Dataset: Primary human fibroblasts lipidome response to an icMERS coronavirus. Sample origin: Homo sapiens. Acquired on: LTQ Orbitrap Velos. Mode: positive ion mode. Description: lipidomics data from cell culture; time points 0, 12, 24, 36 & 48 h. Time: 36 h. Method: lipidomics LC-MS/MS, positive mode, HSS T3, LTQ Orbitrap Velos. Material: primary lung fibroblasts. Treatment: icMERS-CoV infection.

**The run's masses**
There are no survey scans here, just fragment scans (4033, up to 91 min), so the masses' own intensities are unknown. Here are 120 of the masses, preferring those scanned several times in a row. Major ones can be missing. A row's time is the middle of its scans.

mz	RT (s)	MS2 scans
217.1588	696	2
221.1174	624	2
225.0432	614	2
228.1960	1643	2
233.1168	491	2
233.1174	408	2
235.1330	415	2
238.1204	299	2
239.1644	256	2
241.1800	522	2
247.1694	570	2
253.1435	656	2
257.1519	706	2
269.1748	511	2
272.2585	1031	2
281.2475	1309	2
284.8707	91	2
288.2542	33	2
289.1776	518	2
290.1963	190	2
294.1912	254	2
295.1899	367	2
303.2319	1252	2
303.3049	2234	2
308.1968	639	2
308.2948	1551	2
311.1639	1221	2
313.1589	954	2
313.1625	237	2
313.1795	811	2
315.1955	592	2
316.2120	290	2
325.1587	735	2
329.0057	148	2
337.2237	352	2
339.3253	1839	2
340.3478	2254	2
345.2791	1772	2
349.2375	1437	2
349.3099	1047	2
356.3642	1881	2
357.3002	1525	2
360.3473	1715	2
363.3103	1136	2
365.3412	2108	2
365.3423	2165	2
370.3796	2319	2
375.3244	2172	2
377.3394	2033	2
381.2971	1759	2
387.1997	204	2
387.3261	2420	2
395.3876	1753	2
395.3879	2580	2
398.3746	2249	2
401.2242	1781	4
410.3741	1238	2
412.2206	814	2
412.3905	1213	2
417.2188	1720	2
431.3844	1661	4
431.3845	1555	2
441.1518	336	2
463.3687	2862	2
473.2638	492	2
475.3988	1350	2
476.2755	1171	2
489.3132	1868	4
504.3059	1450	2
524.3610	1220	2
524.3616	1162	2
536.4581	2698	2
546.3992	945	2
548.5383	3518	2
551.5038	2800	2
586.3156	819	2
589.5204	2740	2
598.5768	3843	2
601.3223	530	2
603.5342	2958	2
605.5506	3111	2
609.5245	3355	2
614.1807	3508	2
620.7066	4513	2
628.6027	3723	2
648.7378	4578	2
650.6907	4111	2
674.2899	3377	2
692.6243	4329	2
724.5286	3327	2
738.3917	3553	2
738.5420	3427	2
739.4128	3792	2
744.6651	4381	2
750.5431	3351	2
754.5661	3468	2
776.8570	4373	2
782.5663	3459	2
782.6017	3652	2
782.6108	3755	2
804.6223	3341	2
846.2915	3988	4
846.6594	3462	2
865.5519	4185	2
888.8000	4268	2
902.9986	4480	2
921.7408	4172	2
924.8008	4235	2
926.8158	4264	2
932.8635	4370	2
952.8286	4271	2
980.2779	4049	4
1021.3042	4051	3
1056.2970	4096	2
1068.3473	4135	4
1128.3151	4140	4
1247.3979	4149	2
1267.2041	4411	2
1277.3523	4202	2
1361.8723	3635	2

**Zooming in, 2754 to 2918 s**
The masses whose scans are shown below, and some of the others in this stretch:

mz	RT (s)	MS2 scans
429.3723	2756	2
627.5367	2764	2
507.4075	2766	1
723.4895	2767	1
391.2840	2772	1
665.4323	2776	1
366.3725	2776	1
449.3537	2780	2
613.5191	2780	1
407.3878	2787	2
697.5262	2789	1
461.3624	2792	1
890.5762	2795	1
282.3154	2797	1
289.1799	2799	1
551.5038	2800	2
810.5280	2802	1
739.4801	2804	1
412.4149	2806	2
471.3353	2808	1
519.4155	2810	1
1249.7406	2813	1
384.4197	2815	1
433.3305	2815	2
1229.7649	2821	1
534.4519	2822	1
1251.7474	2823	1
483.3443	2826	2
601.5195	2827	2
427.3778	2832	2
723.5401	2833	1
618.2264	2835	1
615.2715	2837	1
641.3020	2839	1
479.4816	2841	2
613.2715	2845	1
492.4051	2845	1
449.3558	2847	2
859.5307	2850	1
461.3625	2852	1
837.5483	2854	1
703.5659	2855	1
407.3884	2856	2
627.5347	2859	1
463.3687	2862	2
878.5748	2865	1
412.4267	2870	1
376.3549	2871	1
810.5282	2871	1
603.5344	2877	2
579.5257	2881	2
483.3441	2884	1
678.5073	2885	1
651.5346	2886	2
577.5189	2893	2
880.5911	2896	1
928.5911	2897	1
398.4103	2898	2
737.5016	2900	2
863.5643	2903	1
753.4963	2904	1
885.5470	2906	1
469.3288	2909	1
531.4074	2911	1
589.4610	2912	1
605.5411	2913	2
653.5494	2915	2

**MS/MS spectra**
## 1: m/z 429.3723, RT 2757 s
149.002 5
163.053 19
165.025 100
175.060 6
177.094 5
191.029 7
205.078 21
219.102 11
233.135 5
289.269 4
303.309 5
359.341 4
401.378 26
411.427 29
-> Ion formula C29H49O2+; adduct and structure open. A better scan would help confirm this. Much of the strong signal is not assigned to this ion.

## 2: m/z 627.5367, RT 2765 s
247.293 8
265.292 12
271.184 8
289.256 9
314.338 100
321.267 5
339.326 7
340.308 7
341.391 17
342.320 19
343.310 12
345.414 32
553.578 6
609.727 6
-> Ion formula probably C41H71O4+. A better scan would help confirm this. Much of the strong signal is not assigned to this ion.

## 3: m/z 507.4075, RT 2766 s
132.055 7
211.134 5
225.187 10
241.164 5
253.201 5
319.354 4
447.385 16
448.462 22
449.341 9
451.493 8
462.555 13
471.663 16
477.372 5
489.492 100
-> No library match. No confident formula. Precursor loses C2H4O2 to 447.385. By mass alone: 132.055 C7H6N3+.

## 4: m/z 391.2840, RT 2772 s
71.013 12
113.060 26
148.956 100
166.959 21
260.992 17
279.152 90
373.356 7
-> Ion formula probably C24H39O4+. Much of the strong signal is not assigned to this ion.

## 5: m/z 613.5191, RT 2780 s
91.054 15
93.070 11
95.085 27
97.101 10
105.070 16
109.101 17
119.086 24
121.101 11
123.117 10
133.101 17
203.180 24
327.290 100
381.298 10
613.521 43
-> Ion formula probably C40H69O4+.
Annotated peaks: 91.054 C7H7+; 93.070 C7H9+; 95.085 C7H11+; 97.101 C7H13+; 105.070 C8H9+; 109.101 C8H13+; 119.086 C9H11+; 121.101 C9H13+; 123.117 C9H15+; 133.101 C10H13+; 203.180 C15H23+; 327.290 C20H39O3+; 613.521 precursor

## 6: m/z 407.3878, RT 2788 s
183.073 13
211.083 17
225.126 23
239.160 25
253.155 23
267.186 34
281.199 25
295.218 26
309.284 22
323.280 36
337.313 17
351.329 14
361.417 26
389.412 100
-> Ion formula C27H51O2+; adduct and structure open. A better scan would help confirm this. Much of the strong signal is not assigned to this ion.

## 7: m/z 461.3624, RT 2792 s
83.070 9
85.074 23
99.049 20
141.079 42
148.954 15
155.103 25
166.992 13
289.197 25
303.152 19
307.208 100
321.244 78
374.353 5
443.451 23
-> Ion formula probably C29H49O4+. Much of the strong signal is not assigned to this ion.

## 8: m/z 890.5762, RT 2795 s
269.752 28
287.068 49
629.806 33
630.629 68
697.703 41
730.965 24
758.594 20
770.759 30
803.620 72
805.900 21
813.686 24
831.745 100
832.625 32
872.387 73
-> Ion formula probably C46H85NO13P+. Another ion of the same compound would help confirm this. Much of the strong signal is not assigned to this ion.

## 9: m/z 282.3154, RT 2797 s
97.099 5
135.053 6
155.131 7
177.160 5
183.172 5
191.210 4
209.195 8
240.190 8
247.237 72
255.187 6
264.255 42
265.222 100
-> Ion formula probably C19H40N+. A better scan would help confirm this. Much of the strong signal is not assigned to this ion.

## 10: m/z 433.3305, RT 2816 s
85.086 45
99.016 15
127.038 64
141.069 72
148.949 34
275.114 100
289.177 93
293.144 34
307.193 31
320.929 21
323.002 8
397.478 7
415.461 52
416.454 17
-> Ion formula probably C27H45O4+. A better scan would help confirm this.

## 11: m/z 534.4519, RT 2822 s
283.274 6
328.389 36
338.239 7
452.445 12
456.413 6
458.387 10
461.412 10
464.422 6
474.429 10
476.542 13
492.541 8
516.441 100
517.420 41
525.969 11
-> Ion formula C33H60NO4+; adduct and structure open. Confidence 0.94.
Annotated peaks: 452.445 C29H58NO2+ (loss of C4H2O2); 474.429 C31H56NO2+ (loss of C2H4O2); 516.441 C33H58NO3+ (loss of H2O)

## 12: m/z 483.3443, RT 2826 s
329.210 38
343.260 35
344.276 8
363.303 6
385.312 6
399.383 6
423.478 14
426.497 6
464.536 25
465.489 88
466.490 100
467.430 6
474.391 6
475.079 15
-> Ion formula C29H48NaO4+; adduct and structure open. A better scan would help confirm this. Much of the strong signal is not assigned to this ion.

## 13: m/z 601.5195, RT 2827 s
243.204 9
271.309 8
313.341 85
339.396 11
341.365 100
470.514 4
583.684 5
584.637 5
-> Ion formula probably C39H69O4+.

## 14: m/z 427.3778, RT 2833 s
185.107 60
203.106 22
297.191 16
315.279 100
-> Ion formula probably C26H51O4+. A better scan would help confirm this. Much of the strong signal is not assigned to this ion.

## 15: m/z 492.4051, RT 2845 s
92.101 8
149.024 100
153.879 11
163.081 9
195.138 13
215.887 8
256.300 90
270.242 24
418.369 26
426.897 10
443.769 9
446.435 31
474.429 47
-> Ion formula probably C30H54NO4+. A better scan would help confirm this. Confidence 0.76.
Annotated peaks: 149.024 C8H5O3+; 195.138 C12H19O2+; 256.300 C17H38N+; 270.242 C16H32NO2+; 418.369 C27H48NO2+ (loss of C3H6O2)

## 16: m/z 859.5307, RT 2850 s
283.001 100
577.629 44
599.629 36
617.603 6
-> Probably PI 34:1, C43H81O13P, as [M+Na]+. A better scan would help confirm this. Confidence 0.74.

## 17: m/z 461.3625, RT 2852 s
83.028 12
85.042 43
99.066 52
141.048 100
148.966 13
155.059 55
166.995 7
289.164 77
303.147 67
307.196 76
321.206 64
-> Ion formula probably C29H49O4+. Another ion of the same compound would help confirm this. Much of the strong signal is not assigned to this ion.

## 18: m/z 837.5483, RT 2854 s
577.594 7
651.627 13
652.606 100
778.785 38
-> Elutes with scan 16, and the two masses fit one molecule, C43H81O13P, as [M+Na]+ there and [M+H]+ here. That would make the ion C43H82O13P+.

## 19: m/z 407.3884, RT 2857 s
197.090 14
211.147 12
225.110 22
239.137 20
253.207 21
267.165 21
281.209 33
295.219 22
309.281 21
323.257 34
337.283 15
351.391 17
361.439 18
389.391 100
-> Ion formula C27H51O2+; adduct and structure open. A better scan would help confirm this. Much of the strong signal is not assigned to this ion.

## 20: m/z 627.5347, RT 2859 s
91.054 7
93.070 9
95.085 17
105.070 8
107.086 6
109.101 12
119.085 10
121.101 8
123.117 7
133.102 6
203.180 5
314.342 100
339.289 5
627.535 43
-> Ion formula probably C41H71O4+. Much of the strong signal is not assigned to this ion.

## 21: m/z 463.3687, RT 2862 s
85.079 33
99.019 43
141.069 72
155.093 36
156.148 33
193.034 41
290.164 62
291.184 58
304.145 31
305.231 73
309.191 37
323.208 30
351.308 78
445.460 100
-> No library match. No confident formula. By mass alone: 155.093 C6H11N4O+, 99.019 C3H3N2O2+.

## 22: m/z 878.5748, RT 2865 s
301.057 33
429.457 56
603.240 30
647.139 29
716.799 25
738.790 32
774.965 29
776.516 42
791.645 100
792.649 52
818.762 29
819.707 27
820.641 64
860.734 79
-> Ion formula probably C45H85NO13P+. Much of the strong signal is not assigned to this ion.

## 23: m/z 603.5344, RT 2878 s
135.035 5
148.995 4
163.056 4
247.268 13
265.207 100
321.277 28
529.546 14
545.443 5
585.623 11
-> Ion formula C39H71O4+; adduct and structure open. A better scan would help confirm this. Much of the strong signal is not assigned to this ion.

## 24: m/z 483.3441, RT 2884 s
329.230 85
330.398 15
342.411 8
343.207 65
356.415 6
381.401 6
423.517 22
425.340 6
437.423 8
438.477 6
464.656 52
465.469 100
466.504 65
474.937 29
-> Ion formula C29H48NaO4+; adduct and structure open. Another ion of the same compound would help confirm this.

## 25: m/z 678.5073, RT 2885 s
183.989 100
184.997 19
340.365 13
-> Ion formula probably C36H73NO8P+. A better scan would help confirm this.

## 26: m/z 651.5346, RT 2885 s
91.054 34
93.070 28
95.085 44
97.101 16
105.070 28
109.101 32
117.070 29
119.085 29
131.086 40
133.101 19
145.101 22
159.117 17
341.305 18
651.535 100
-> C43H71O4+; most likely C43H72O5 as [M+H-H2O]+. No structure assigned. Confidence 0.95.
Annotated peaks: 91.054 C7H7+; 93.070 C7H9+; 95.085 C7H11+; 97.101 C7H13+; 105.070 C8H9+; 109.101 C8H13+; 117.070 C9H9+; 119.085 C9H11+; 131.086 C10H11+; 133.101 C10H13+; 145.101 C11H13+; 159.117 C12H15+; 341.305 C21H41O3+; 651.535 precursor

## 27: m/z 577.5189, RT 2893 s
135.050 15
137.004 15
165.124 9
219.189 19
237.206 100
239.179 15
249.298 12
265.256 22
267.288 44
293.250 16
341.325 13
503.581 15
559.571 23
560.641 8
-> Ion formula C37H69O4+; adduct and structure open. A better scan would help confirm this. Much of the strong signal is not assigned to this ion.

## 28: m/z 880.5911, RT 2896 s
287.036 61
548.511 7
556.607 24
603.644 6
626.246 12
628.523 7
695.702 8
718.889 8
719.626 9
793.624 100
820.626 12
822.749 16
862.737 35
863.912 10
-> Ion formula probably C45H87NO13P+. Another ion of the same compound would help confirm this.

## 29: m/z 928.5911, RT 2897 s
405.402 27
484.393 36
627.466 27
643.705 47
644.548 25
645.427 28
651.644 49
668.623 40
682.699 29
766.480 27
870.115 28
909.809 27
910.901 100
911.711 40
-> Ion formula probably C49H87NO13P+. Much of the strong signal is not assigned to this ion.

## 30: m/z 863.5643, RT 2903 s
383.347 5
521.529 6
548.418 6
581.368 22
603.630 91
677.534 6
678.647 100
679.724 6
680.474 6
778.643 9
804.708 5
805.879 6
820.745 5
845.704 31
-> Ion formula probably C45H84O13P+. Another ion of the same compound would help confirm this. Much of the strong signal is not assigned to this ion.

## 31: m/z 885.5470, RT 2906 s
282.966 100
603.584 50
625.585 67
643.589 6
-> Ion formula probably C45H83NaO13P+. A better scan would help confirm this. Confidence 0.80.

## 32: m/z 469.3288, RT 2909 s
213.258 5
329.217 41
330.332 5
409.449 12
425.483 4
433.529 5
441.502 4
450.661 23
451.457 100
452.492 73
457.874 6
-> Ion formula probably C28H46NaO4+. Another ion of the same compound would help confirm this. Much of the strong signal is not assigned to this ion.

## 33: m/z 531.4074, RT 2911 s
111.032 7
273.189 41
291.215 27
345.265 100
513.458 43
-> Ion formula probably C30H59O5S+. A better scan would help confirm this.

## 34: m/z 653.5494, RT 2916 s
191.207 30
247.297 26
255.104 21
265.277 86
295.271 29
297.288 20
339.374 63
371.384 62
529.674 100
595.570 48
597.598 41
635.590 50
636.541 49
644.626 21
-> Ion formula C43H73O4+; adduct and structure open. A better scan would help confirm this. Much of the strong signal is not assigned to this ion.

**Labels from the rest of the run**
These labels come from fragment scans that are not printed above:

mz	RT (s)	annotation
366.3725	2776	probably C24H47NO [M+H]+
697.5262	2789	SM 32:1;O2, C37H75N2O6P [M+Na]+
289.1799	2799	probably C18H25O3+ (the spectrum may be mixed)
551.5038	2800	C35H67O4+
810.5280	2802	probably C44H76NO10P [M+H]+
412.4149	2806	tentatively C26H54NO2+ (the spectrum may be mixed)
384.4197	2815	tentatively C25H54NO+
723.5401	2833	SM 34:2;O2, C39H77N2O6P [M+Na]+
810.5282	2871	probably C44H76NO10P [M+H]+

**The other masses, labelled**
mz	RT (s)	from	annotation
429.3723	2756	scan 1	probably C29H49O2+ (the spectrum may be mixed)
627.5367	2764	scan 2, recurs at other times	tentatively C41H71O4+ (the spectrum may be mixed) (perhaps background, or a peak's tail)
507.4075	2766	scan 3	unlabelled
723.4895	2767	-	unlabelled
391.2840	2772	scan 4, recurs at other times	tentatively C24H39O4+ (the spectrum may be mixed) (perhaps background, or a peak's tail)
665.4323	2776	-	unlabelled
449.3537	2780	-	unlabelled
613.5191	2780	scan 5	tentatively C40H69O4+
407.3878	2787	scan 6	probably C27H51O2+ (the spectrum may be mixed)
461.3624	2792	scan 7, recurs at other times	tentatively C29H49O4+ (the spectrum may be mixed) (perhaps background, or a peak's tail)
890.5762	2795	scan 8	tentatively C46H85NO13P+ (the spectrum may be mixed)
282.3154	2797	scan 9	tentatively C19H40N+ (the spectrum may be mixed)
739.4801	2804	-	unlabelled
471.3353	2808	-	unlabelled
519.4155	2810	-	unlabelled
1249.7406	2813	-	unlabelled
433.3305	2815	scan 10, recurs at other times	tentatively C27H45O4+ (perhaps background, or a peak's tail)
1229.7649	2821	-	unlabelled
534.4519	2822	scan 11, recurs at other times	C33H60NO4+ (perhaps background, or a peak's tail)
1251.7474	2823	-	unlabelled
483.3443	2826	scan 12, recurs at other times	probably C29H48NaO4+ (the spectrum may be mixed) (perhaps background, or a peak's tail)
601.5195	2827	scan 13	tentatively C39H69O4+
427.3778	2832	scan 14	tentatively C26H51O4+ (the spectrum may be mixed)
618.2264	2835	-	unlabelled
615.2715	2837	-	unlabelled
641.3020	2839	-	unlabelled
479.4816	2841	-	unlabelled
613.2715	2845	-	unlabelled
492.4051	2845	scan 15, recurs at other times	tentatively C30H54NO4+ (perhaps background, or a peak's tail)
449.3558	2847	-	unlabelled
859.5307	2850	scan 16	likely PI 34:1, C43H81O13P [M+Na]+
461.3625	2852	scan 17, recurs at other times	tentatively C29H49O4+ (the spectrum may be mixed) (perhaps background, or a peak's tail)
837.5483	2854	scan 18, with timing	probably [M+H]+ of the molecule that gives 859.5307 (likely PI 34:1)
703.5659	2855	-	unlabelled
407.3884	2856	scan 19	probably C27H51O2+ (the spectrum may be mixed)
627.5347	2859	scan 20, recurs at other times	tentatively C41H71O4+ (the spectrum may be mixed) (perhaps background, or a peak's tail)
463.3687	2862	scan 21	unlabelled
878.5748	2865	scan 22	tentatively C45H85NO13P+ (the spectrum may be mixed)
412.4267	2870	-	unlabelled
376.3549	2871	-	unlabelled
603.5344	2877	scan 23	probably C39H71O4+ (the spectrum may be mixed)
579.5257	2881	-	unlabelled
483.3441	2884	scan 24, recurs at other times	probably C29H48NaO4+ (perhaps background, or a peak's tail)
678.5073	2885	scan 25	tentatively C36H73NO8P+
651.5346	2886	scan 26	probably C43H72O5 [M+H-H2O]+
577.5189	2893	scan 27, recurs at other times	probably C37H69O4+ (the spectrum may be mixed) (perhaps background, or a peak's tail)
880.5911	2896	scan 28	tentatively C45H87NO13P+
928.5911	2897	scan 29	tentatively C49H87NO13P+ (the spectrum may be mixed)
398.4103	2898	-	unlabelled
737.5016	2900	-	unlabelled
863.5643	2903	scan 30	tentatively C45H84O13P+ (the spectrum may be mixed)
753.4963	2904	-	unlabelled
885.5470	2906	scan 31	tentatively C45H83NaO13P+
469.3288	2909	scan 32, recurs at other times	tentatively C28H46NaO4+ (the spectrum may be mixed) (perhaps background, or a peak's tail)
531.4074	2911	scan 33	tentatively C30H59O5S+
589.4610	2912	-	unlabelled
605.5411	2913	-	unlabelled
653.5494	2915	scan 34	probably C43H73O4+ (the spectrum may be mixed)

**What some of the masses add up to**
- At 2850 s, 2 masses probably come from one molecule, likely PI 34:1 (C43H81O13P): 859.5307 [M+Na]+ and 837.5483 [M+H]+.